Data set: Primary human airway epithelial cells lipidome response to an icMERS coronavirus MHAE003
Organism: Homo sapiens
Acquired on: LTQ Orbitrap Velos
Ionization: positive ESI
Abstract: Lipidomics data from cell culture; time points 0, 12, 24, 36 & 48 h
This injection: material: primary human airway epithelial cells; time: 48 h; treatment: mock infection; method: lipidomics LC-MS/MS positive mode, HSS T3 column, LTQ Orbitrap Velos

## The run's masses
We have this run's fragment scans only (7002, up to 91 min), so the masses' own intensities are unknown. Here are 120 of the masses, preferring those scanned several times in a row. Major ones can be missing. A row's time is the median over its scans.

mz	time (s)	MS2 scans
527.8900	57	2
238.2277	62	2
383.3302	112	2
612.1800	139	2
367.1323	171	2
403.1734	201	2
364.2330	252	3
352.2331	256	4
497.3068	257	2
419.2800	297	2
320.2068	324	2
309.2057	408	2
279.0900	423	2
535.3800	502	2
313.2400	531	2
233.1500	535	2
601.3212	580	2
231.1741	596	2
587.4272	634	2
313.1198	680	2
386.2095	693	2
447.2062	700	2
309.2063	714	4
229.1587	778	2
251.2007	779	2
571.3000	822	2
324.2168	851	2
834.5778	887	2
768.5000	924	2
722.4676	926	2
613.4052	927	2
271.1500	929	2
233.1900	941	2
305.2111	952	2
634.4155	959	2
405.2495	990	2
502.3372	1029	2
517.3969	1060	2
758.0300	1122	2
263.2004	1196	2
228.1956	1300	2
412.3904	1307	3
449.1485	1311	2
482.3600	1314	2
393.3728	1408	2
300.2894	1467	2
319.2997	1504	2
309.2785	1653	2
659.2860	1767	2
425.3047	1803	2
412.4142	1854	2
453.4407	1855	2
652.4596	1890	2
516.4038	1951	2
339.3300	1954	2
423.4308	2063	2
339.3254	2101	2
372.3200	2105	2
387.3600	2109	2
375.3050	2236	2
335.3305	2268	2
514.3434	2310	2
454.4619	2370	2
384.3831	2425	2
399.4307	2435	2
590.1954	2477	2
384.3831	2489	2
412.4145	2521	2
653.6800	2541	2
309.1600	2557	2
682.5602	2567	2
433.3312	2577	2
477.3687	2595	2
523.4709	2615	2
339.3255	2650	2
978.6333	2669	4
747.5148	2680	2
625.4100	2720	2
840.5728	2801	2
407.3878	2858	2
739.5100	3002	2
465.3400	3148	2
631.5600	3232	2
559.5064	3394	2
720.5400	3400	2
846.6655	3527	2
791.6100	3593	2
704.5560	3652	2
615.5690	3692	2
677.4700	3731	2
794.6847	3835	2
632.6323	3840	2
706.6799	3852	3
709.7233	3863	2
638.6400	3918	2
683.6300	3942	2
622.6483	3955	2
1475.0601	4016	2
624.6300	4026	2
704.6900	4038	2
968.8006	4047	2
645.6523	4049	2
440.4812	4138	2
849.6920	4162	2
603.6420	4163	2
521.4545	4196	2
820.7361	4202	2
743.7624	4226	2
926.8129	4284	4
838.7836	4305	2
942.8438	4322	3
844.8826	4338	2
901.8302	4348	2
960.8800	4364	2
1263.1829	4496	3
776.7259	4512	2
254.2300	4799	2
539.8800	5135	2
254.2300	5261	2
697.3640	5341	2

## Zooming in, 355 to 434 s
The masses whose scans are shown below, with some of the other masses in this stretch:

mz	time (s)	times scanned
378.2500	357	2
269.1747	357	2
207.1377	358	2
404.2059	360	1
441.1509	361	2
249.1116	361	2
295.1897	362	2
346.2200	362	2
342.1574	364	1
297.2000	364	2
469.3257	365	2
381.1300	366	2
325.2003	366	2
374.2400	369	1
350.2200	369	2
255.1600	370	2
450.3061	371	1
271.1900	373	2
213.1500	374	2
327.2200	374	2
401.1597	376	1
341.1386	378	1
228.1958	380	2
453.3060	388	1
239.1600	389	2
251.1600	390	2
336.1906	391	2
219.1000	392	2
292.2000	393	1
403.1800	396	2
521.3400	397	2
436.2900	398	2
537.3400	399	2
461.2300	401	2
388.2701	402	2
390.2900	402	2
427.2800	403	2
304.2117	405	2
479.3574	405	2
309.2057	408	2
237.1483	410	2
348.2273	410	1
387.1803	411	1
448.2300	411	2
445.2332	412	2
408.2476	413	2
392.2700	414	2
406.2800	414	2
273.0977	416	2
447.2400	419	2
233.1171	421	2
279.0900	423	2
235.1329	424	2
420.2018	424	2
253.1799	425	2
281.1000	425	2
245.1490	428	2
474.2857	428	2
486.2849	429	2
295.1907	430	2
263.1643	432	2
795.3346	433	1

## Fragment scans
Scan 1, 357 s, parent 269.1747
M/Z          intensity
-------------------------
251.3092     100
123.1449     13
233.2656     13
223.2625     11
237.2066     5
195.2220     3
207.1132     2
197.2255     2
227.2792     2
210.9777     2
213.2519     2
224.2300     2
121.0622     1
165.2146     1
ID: The ion is C15H25O4+. A better scan would help confirm this. Some main peaks are unassigned, so the spectrum may be mixed.

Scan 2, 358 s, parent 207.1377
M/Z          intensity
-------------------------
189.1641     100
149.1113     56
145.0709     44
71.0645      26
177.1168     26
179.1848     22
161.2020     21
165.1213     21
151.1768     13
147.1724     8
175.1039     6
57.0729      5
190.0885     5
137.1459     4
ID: The ion is C13H19O2+. A better scan would help confirm this. Some main peaks are unassigned, so the spectrum may be mixed.

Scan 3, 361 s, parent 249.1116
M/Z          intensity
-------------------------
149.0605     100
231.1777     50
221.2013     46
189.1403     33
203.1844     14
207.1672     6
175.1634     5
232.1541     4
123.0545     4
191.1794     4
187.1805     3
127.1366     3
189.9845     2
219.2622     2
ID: Best ion formula, uncertain: C14H17O4+. Some main peaks are unassigned, so the spectrum may be mixed.

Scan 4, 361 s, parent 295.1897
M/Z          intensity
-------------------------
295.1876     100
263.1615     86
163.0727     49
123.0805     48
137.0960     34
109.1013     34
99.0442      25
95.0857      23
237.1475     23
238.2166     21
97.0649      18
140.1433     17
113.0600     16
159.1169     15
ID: Small ions: 159.1169 C12H15+, 140.1433 C9H18N+, 113.0600 C6H9O2+, 109.1013 C8H13+, 95.0857 C7H11+.

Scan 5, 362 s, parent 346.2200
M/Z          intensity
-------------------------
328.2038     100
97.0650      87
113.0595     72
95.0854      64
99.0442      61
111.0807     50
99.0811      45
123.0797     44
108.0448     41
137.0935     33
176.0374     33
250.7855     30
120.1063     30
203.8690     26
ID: Small ions: 111.0807 C7H11O+, 108.0448 C6H6NO+, 99.0811 C6H11O+, 95.0854 C7H11+.

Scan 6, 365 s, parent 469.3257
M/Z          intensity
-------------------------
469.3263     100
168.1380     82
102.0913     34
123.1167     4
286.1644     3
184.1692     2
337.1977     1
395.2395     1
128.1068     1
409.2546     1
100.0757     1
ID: Formula candidates: C25H45N2O6+ 0.42.

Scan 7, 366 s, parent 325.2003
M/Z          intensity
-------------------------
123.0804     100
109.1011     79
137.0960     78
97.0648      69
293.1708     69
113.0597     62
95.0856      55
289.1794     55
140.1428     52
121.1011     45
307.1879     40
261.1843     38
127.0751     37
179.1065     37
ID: Mass differences fit 2 H2O to 289.1794, CH2O2 + H2O to 261.1843. Small ions: 140.1428 C9H18N+, 121.1011 C9H13+, 109.1011 C8H13+, 95.0856 C7H11+.

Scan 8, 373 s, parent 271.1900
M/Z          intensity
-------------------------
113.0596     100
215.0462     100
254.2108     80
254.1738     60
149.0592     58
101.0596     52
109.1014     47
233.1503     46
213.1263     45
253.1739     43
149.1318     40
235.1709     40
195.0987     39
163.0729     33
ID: Best ion formula, uncertain: C15H27O4+. This spectrum alone may not be enough to confirm it.

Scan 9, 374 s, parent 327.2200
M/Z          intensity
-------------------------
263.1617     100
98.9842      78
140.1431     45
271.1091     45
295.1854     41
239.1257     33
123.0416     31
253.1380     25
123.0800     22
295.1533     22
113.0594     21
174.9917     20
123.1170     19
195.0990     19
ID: Small ions: 140.1431 C9H18N+, 123.1170 C9H15+.

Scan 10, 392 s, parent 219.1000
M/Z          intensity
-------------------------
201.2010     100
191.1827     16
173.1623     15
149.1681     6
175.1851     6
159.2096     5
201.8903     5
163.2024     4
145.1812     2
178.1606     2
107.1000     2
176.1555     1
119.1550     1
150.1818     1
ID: The ion is C13H15O3+. A better scan would help confirm this. Some main peaks are unassigned, so the spectrum may be mixed.

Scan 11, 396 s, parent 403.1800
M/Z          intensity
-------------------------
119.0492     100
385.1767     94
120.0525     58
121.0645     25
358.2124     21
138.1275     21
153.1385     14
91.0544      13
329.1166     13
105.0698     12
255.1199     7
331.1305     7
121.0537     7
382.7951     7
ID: Small ions: 153.1385 C9H17N2+, 138.1275 C9H16N+, 105.0698 C8H9+, 91.0544 C7H7+.

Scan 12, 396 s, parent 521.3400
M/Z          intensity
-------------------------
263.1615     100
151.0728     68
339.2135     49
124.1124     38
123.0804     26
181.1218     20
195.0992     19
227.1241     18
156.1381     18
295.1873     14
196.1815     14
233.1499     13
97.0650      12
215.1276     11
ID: Small ions: 124.1124 C8H14N+, 97.0650 C6H9O+.

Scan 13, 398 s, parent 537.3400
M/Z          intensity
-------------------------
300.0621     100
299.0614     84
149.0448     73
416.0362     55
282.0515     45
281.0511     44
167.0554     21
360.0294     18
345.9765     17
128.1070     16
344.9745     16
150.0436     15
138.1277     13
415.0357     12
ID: Small ions: 138.1277 C9H16N+.

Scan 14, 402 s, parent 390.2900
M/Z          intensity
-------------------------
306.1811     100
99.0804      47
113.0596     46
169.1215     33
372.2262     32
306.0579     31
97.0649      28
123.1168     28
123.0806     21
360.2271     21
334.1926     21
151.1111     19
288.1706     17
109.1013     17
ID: Small ions: 123.1168 C9H15+, 123.0806 C8H11O+, 109.1013 C8H13+.

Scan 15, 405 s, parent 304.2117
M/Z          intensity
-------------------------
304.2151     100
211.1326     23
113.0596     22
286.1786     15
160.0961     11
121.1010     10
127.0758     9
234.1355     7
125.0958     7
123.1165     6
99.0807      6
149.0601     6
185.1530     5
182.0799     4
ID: Formula candidates: C15H30NO5+ 0.55. Under C15H30NO5+: fragments: 211.1326 C12H19O3+, 185.1530 C11H21O2+, 160.0961 C7H14NO3+, 149.0601 C9H9O2+, 127.0758 C7H11O2+, 125.0958 C8H13O+, 123.1165 C9H15+, 121.1010 C9H13+, 113.0596 C6H9O2+, 99.0807 C6H11O+.

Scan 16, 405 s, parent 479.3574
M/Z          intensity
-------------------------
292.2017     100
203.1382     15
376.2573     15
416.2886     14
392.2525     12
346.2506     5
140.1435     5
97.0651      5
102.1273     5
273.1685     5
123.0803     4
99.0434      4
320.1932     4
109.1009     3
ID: Small ions: 140.1435 C9H18N+, 102.1273 C6H16N+, 97.0651 C6H9O+.

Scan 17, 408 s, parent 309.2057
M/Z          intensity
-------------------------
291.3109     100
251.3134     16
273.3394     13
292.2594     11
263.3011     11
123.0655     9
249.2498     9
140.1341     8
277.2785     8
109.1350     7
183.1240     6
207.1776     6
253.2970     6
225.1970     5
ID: The ion is C18H29O4+. A better scan would help confirm this. Some main peaks are unassigned, so the spectrum may be mixed.

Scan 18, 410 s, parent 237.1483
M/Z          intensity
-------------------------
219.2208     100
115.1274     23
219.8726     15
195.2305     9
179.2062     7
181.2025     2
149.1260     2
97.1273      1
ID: The ion is C14H21O3+. A better scan would help confirm this. Some main peaks are unassigned, so the spectrum may be mixed.

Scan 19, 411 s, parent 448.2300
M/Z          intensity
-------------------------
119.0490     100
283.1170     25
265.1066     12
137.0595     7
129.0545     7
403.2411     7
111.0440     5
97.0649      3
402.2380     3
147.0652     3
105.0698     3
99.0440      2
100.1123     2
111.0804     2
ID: Formula candidates: C24H34NO7+ 0.23; C22H35NNaO7+ 0.18.

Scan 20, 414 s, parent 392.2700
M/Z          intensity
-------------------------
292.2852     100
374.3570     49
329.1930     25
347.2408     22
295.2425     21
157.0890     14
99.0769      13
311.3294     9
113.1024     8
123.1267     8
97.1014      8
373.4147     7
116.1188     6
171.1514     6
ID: Small ions: 116.1188 C5H14N3+, 97.1014 C7H13+.

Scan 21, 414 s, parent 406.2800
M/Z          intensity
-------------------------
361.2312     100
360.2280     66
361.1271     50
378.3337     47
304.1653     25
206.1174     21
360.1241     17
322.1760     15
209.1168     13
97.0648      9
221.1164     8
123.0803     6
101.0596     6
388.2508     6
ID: Not annotated.

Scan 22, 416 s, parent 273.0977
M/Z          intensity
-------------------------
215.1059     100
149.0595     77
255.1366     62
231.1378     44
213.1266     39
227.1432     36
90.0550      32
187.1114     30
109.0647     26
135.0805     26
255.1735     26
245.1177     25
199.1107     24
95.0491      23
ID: Small ions: 90.0550 C3H8NO2+.

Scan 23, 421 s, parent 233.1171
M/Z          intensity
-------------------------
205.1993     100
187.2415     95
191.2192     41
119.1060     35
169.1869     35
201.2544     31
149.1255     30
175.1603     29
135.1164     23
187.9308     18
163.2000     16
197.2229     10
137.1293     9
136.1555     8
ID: The ion is C14H17O3+. A better scan would help confirm this. Some main peaks are unassigned, so the spectrum may be mixed.

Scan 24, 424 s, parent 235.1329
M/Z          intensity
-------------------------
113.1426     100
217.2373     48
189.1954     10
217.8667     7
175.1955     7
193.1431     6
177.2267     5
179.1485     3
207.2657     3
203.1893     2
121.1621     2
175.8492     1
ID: The ion is C14H19O3+. A better scan would help confirm this. Some main peaks are unassigned, so the spectrum may be mixed.

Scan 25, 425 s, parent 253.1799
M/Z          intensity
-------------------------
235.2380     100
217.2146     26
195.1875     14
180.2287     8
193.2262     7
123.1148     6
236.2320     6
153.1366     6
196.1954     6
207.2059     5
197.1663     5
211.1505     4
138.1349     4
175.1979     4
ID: Best ion formula, uncertain: C15H25O3+. A better scan would help confirm this. Some main peaks are unassigned, so the spectrum may be mixed.

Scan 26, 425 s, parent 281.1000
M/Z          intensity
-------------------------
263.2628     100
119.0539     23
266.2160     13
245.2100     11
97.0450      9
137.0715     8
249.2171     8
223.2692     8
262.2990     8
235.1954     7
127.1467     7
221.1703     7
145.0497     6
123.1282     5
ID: The ion is C14H17O6+. A better scan would help confirm this. Some main peaks are unassigned, so the spectrum may be mixed.

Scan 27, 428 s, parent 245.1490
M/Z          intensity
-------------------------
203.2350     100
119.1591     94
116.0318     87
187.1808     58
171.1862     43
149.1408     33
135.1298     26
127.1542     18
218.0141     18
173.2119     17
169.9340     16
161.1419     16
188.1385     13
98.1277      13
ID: Best ion formula, uncertain: C11H21N2O4+. A better scan would help confirm this. Some main peaks are unassigned, so the spectrum may be mixed.

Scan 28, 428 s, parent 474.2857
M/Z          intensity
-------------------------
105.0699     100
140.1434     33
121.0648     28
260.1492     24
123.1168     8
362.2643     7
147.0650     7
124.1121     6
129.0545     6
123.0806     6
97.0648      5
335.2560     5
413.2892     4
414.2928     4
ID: Formula candidates: C27H40NO6+ 0.26; C24H44NO6S+ 0.12; C22H45NNaO6S+ 0.09. Small ions: 140.1434 C9H18N+, 124.1121 C8H14N+, 123.1168 C9H15+, 123.0806 C8H11O+, 105.0699 C8H9+.

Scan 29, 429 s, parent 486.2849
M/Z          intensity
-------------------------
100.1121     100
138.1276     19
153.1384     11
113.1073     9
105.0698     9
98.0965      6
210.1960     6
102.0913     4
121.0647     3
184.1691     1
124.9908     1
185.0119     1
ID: Small ions: 153.1384 C9H17N2+, 138.1276 C9H16N+, 113.1073 C6H13N2+, 105.0698 C8H9+, 100.1121 C6H14N+, 98.0965 C6H12N+.

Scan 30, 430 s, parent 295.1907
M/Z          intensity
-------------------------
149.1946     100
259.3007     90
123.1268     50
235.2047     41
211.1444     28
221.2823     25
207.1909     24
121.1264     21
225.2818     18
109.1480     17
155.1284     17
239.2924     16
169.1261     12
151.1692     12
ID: The ion is C17H27O4+. A better scan would help confirm this. Some main peaks are unassigned, so the spectrum may be mixed.

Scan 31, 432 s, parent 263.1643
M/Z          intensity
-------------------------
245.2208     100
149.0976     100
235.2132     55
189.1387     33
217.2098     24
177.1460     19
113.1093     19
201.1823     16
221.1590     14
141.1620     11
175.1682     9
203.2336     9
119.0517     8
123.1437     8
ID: The ion is C16H23O3+. A better scan would help confirm this. Some main peaks are unassigned, so the spectrum may be mixed.

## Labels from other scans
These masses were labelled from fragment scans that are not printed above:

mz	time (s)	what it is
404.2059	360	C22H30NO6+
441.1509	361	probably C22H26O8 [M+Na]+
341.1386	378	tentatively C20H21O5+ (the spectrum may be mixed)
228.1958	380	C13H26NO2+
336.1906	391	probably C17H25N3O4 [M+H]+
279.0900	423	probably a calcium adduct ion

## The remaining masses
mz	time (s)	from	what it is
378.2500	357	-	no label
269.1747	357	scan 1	probably C15H25O4+ (the spectrum may be mixed)
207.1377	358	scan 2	probably C13H19O2+ (the spectrum may be mixed)
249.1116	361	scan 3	tentatively C14H17O4+ (the spectrum may be mixed)
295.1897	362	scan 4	no label
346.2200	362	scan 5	no label
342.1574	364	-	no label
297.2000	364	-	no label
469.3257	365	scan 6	no label
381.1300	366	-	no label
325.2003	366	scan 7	no label
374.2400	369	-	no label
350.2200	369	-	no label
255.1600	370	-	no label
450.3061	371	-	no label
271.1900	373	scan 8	tentatively C15H27O4+
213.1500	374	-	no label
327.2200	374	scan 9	no label
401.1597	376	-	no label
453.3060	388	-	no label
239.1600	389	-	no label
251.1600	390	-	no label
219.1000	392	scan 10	probably C13H15O3+ (the spectrum may be mixed)
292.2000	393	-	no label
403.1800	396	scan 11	no label
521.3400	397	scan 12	no label
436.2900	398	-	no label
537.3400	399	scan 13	no label
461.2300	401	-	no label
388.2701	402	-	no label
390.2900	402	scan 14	no label
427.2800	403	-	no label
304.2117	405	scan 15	no label
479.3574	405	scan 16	no label
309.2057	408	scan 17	probably C18H29O4+ (the spectrum may be mixed)
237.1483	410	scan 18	probably C14H21O3+ (the spectrum may be mixed)
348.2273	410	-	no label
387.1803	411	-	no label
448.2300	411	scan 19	no label
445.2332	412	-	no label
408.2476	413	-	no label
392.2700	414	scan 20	no label
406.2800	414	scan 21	no label
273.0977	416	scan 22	no label
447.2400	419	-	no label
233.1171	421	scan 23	probably C14H17O3+ (the spectrum may be mixed)
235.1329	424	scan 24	probably C14H19O3+ (the spectrum may be mixed)
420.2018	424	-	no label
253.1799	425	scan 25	tentatively C15H25O3+ (the spectrum may be mixed)
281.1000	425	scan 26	probably C14H17O6+ (the spectrum may be mixed)
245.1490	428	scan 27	tentatively C11H21N2O4+ (the spectrum may be mixed)
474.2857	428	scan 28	no label
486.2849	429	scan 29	no label
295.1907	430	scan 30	probably C17H27O4+ (the spectrum may be mixed)
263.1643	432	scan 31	probably C16H23O3+ (the spectrum may be mixed)
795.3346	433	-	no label